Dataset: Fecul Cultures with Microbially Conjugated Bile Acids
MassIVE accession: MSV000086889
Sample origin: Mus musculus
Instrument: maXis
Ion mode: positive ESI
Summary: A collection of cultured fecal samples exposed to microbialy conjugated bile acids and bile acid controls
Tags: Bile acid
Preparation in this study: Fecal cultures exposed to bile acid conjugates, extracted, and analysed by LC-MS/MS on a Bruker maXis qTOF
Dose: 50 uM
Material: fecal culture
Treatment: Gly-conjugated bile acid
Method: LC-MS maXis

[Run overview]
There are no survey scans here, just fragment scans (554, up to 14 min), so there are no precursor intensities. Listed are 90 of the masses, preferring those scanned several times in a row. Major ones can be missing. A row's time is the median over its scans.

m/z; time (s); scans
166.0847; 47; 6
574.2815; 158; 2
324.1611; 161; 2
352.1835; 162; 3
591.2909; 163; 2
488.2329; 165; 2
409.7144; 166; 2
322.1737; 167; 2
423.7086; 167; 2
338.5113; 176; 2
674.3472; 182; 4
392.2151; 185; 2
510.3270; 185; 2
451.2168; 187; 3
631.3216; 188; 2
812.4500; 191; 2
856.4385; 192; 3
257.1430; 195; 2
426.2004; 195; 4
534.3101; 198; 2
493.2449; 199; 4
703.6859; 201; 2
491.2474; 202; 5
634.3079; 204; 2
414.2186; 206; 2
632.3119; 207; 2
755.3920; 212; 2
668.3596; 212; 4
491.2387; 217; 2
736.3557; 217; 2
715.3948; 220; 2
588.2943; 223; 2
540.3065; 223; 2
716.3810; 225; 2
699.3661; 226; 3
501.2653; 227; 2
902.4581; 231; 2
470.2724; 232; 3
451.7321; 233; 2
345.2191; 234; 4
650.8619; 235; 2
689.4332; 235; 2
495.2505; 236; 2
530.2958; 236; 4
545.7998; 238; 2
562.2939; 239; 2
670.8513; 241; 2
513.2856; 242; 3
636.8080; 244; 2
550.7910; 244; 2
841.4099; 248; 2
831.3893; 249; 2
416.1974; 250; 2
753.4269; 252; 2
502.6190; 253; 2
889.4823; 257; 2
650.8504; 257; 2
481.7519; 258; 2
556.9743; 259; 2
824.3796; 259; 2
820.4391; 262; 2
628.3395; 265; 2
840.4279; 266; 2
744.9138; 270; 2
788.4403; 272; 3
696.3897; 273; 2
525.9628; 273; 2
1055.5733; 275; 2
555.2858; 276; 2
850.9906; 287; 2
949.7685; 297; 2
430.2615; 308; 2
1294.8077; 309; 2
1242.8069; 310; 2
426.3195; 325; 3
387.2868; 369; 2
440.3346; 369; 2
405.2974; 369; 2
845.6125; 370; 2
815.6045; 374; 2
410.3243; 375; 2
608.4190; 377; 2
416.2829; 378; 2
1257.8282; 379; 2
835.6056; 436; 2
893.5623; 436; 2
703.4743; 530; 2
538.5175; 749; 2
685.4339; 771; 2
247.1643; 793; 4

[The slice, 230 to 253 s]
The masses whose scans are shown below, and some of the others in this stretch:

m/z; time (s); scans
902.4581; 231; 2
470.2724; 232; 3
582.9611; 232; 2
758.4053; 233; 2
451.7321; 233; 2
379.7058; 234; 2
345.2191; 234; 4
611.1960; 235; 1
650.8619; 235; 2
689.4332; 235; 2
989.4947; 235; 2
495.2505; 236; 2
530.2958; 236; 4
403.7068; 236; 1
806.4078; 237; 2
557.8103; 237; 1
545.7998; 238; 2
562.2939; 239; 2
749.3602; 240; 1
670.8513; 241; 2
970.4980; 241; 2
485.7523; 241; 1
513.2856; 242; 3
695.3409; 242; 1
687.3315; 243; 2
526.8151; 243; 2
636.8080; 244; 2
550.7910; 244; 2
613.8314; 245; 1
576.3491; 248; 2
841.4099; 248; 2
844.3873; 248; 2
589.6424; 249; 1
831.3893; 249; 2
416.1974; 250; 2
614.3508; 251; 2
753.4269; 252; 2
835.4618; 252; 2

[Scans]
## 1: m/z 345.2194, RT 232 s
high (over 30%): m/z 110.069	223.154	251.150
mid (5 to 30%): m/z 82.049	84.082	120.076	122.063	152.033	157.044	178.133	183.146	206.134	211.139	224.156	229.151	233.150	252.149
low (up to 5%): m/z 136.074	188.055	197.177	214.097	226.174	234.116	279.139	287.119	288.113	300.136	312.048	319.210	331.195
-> Probably not a sample metabolite as such: magnesium adduct ion, MgC13H34N2O5Na+. Estimated probability 0.51.

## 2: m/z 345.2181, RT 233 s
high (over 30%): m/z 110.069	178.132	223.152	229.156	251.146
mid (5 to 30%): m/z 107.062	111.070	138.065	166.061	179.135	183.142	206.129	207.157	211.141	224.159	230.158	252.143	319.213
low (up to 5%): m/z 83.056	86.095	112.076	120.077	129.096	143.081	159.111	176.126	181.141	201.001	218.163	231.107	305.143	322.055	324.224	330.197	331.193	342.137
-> Probably not a sample metabolite as such: magnesium adduct ion, MgC13H34N2O5Na+. Estimated probability 0.51.

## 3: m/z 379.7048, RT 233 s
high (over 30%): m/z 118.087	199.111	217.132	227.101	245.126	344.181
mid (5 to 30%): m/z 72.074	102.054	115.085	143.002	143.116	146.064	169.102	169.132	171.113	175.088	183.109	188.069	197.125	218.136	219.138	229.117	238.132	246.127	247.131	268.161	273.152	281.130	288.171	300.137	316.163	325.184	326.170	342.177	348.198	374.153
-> Fragments with one fitting formula: 115.085 C5H11N2O+, 102.054 C4H8NO2+. No confident formula. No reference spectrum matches.

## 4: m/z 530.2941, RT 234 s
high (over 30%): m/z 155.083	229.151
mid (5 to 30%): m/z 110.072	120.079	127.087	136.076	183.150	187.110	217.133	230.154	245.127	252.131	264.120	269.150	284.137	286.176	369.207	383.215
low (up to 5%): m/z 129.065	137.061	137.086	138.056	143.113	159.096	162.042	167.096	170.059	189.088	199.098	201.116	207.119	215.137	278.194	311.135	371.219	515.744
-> Tentatively CCC(C)C(NC(=O)C1CCCN1C(=O)CNC(=O)C1CCCN1C(=O)C(N)Cc1ccccc1)C(=O)O or a related isomer (C27H39N5O6, [M+H]+). Estimated probability 0.52. Likely class: Polypeptides. This scan alone may not settle the call.
Ranked candidates for C27H39N5O6 [M+H]+: CCC(C)C(NC(=O)C1CCCN1C(=O)CNC(=O)C1CCCN1C(=O)C(N)Cc1ccccc1)C(=O)O, p=0.33; CC(C)CC(NC(=O)C1CCCN1C(=O)CNC(=O)C1CCCN1C(=O)C(N)Cc1ccccc1)C(=O)O (in silico), p=0.07; CCC(C)C(NC(=O)C1CCCN1C(=O)C(Cc1ccccc1)NC(=O)C1CCCN1C(=O)CN)C(=O)O, p=0.03; other, p=0.57
Peak formulas, by exact mass: 383.215 C19H31N2O6+ (C8H9N3 lost); 369.207 C17H29N4O5+ (C10H11NO lost); 311.135 C18H19N2O3+; 284.137 C16H18N3O2+; 252.131 C12H18N3O3+; 245.127 C14H17N2O2+; 217.133 C13H17N2O+; 187.110 C13H15O+; 155.083 C12H11+; 120.079 C8H10N+

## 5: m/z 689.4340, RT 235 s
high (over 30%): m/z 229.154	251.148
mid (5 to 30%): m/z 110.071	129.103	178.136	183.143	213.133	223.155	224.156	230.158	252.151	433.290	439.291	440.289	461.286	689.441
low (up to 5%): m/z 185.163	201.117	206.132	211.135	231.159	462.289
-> C34H57N8O7+; most likely C34H56N8O7 as [M+H]+. No structure assigned. Estimated probability 0.94.
Ranked candidates for C34H56N8O7 [M+H]+: CC(C)CC(NC(=O)C1CCCN1C(=O)C(CC(C)C)NC(=O)C1CCCN1C(=O)C(CC(C)C)NC(=O)C(N)Cc1cnc[nH]1)C(=O)O, p=0.28; other, p=0.72
Peak formulas, by exact mass: 229.154 C11H21N2O3+; 213.133 C9H17N4O2+; 185.163 C10H21N2O+; 110.071 C5H8N3+

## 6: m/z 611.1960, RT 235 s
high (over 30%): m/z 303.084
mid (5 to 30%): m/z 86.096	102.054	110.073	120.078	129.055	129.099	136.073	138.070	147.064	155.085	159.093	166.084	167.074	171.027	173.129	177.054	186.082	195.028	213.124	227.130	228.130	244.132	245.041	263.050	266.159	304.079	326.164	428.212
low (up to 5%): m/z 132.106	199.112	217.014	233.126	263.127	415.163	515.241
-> C28H35O15+; most likely C28H34O15 as [M+H]+. No structure assigned. Estimated probability 0.89. Likely class: Flavonoids.
Ranked candidates for C28H34O15 [M+H]+: Neohesperidin, COc1ccc(C2CC(=O)c3c(O)cc(OC4OC(CO)C(O)C(O)C4OC4OC(C)C(O)C(O)C4O)cc3O2)cc1O, p=0.24; Clematin, COc1cc(C2CC(=O)c3c(O)cc(OC4OC(COC5OC(C)C(O)C(O)C5O)C(O)C(O)C4O)cc3O2)ccc1O, p=0.04; Hesperidin, COc1ccc(C2CC(=O)c3c(O)cc(OC4OC(COC5OC(C)C(O)C(O)C5O)C(O)C(O)C4O)cc3O2)cc1O, p=0.03; other, p=0.69
Peak formulas, by exact mass: 303.084 C16H15O6+; 263.127 C15H19O4+; 245.041 C13H9O5+; 213.124 C15H17O+; 195.028 C9H7O5+; 177.054 C10H9O3+; 171.027 C7H7O5+; 155.085 C12H11+; 147.064 C6H11O4+

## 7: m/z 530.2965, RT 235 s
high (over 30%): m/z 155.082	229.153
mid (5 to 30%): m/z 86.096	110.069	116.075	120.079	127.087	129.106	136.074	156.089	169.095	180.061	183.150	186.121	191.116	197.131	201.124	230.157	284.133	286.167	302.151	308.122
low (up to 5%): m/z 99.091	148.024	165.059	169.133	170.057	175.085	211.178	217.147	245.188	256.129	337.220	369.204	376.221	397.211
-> Tentatively CCC(C)C(NC(=O)C1CCCN1C(=O)C(Cc1ccccc1)NC(=O)C1CCCN1C(=O)CN)C(=O)O or a related isomer (C27H39N5O6, [M+H]+). Estimated probability 0.52. Likely class: Polypeptides.
Ranked candidates for C27H39N5O6 [M+H]+: CCC(C)C(NC(=O)C1CCCN1C(=O)C(Cc1ccccc1)NC(=O)C1CCCN1C(=O)CN)C(=O)O, p=0.23; CC(C)CC(NC(=O)C1CCCN1C(=O)C(Cc1ccccc1)NC(=O)C1CCCN1C(=O)CN)C(=O)O, p=0.10; other, p=0.67
Peak formulas, by exact mass: 337.220 C17H29N4O3+ (C10H11NO3 lost); 308.122 C14H18N3O5+; 286.167 C8H24N5O6+; 284.133 C11H18N5O4+; 245.188 C17H25O+; 229.153 C11H21N2O3+; 197.131 C15H17+; 191.116 C11H15N2O+; 186.121 C8H16N3O2+; 169.133 C9H17N2O+; 169.095 C8H13N2O2+; 136.074 C8H10NO+; 120.079 C8H10N+; 110.069 C5H8N3+; 99.091 C5H11N2+; 86.096 C5H12N+

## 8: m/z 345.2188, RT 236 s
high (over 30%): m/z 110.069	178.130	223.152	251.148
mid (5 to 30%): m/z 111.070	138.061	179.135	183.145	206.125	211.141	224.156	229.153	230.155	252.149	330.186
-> Probably not a sample metabolite as such: magnesium adduct ion, MgC13H34N2O5Na+. Estimated probability 0.51.

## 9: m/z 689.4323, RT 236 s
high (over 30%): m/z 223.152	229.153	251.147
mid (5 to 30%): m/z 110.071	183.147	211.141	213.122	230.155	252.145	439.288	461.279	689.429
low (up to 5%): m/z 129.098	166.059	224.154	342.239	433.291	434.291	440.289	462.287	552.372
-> C34H57N8O7+; most likely C34H56N8O7 as [M+H]+. No structure assigned. Estimated probability 0.96.
Ranked candidates for C34H56N8O7 [M+H]+: CC(C)CC(NC(=O)C1CCCN1C(=O)C(CC(C)C)NC(=O)C1CCCN1C(=O)C(CC(C)C)NC(=O)C(N)Cc1cnc[nH]1)C(=O)O, p=0.28; other, p=0.72
Peak formulas, by exact mass: 689.429 precursor; 229.153 C11H21N2O3+; 213.122 C10H17N2O3+; 183.147 C10H19N2O+

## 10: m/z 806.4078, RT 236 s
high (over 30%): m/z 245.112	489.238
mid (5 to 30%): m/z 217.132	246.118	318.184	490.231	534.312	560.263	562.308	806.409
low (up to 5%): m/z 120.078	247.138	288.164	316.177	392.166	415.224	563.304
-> Tentatively CC(NC(=O)C(NC(=O)C(N)Cc1ccccc1)C(C)C)C(=O)N1CCCC1C(=O)NC(Cc1ccccc1)C(=O)N1CCCC1C(=O)NC(CCC(=O)O)C(=O)O or a related isomer (C41H55N7O10, [M+H]+). Estimated probability 0.53. Likely class: Carboxylic acids and derivatives. This scan alone may not settle the call.
Peak formulas, by exact mass: 806.409 precursor; 217.132 C13H17N2O+

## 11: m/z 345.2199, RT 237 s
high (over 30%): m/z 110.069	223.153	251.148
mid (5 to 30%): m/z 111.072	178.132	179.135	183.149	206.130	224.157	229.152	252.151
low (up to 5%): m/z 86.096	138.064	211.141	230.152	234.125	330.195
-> Probably not a sample metabolite as such: magnesium adduct ion, MgC13H34N2O5Na+. Estimated probability 0.51.

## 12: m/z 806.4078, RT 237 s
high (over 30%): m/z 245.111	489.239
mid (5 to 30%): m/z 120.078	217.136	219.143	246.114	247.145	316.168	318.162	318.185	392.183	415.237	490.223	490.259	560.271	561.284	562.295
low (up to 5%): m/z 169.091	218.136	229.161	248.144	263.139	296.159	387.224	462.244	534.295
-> Tentatively CC(NC(=O)C(NC(=O)C(N)Cc1ccccc1)C(C)C)C(=O)N1CCCC1C(=O)NC(Cc1ccccc1)C(=O)N1CCCC1C(=O)NC(CCC(=O)O)C(=O)O or a related isomer (C41H55N7O10, [M+H]+). Estimated probability 0.52. Likely class: Carboxylic acids and derivatives.
Peak formulas, by exact mass: 247.145 C19H19+; 219.143 C8H19N4O3+; 120.078 C8H10N+

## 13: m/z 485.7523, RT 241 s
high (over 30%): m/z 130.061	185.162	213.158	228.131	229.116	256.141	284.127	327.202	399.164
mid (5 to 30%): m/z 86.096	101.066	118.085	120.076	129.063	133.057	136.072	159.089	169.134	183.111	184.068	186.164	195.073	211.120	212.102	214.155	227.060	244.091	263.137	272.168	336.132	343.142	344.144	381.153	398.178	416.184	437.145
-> Fragments with one fitting formula: 118.085 C5H12NO2+, 86.096 C5H12N+. No confident formula. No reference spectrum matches.

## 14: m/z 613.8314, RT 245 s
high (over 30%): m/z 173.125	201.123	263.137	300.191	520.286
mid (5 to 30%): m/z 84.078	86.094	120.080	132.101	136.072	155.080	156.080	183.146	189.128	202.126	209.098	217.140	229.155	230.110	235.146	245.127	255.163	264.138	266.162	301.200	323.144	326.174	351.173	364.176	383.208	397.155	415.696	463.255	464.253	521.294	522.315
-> Fragments with one fitting formula: 156.080 C11H10N+, 120.080 C8H10N+. No confident formula. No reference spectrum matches.

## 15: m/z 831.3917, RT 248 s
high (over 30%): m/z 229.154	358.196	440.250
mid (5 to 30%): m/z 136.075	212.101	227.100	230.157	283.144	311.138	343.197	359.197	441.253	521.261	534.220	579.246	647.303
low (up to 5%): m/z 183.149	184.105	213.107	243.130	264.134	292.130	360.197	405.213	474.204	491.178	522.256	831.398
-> Ion formula probably C43H55N6O11+. Estimated probability 0.56.
Peak formulas, by exact mass: 283.144 C22H19+; 229.154 C11H21N2O3+; 212.101 C9H14N3O3+; 136.075 C8H10NO+

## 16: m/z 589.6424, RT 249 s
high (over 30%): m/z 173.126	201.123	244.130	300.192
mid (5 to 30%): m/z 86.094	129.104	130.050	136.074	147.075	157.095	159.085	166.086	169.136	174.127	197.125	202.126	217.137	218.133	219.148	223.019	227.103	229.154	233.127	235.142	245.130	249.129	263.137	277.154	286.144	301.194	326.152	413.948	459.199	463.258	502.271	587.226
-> Fragments with one fitting formula: 147.075 C5H11N2O3+, 86.094 C5H12N+. No confident formula. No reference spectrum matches.

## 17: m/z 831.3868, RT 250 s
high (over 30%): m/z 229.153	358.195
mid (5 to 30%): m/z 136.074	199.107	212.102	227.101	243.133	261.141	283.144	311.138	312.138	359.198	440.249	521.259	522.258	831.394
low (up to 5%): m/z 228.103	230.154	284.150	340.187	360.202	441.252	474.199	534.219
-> Ion formula probably C43H55N6O11+. Estimated probability 0.56.
Peak formulas, by exact mass: 831.394 precursor; 261.141 C11H21N2O5+; 229.153 C11H21N2O3+; 212.102 C9H14N3O3+; 199.107 C9H15N2O3+; 136.074 C8H10NO+

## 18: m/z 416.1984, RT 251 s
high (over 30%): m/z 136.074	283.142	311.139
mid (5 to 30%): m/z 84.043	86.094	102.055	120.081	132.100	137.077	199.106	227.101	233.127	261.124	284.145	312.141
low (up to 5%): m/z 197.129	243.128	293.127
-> Fragments with one fitting formula: 120.081 C8H10N+, 102.055 C4H8NO2+. Ranked ion formulas (unconfirmed): C22H30N3O3S+ 0.30. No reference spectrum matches.

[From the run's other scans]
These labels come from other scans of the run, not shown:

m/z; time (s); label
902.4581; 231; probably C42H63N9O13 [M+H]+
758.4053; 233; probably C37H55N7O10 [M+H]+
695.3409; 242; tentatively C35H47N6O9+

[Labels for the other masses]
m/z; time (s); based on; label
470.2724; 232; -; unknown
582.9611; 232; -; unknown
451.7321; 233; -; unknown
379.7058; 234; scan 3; unknown
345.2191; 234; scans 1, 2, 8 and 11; probably a magnesium adduct ion
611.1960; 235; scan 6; probably C28H34O15 [M+H]+
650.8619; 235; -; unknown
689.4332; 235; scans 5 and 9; probably C34H56N8O7 [M+H]+
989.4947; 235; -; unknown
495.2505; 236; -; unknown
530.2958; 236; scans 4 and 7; tentatively CCC(C)C(NC(=O)C1CCCN1C(=O)CNC(=O)C1CCCN1C(=O)C(N)Cc1ccccc1)C(=O)O or an isomer, C27H39N5O6 [M+H]+
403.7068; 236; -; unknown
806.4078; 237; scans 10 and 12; tentatively CC(NC(=O)C(NC(=O)C(N)Cc1ccccc1)C(C)C)C(=O)N1CCCC1C(=O)NC(Cc1ccccc1)C(=O)N1CCCC1C(=O)NC(CCC(=O)O)C(=O)O or an isomer, C41H55N7O10 [M+H]+
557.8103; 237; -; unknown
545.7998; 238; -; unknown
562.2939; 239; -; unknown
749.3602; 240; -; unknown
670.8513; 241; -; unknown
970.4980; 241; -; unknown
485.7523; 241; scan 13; unknown
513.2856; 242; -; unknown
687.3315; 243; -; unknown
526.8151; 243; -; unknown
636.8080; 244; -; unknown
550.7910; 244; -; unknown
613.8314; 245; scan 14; unknown
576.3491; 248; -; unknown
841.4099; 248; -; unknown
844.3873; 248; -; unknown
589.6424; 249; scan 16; unknown
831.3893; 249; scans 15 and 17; tentatively C43H55N6O11+
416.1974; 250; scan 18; unknown
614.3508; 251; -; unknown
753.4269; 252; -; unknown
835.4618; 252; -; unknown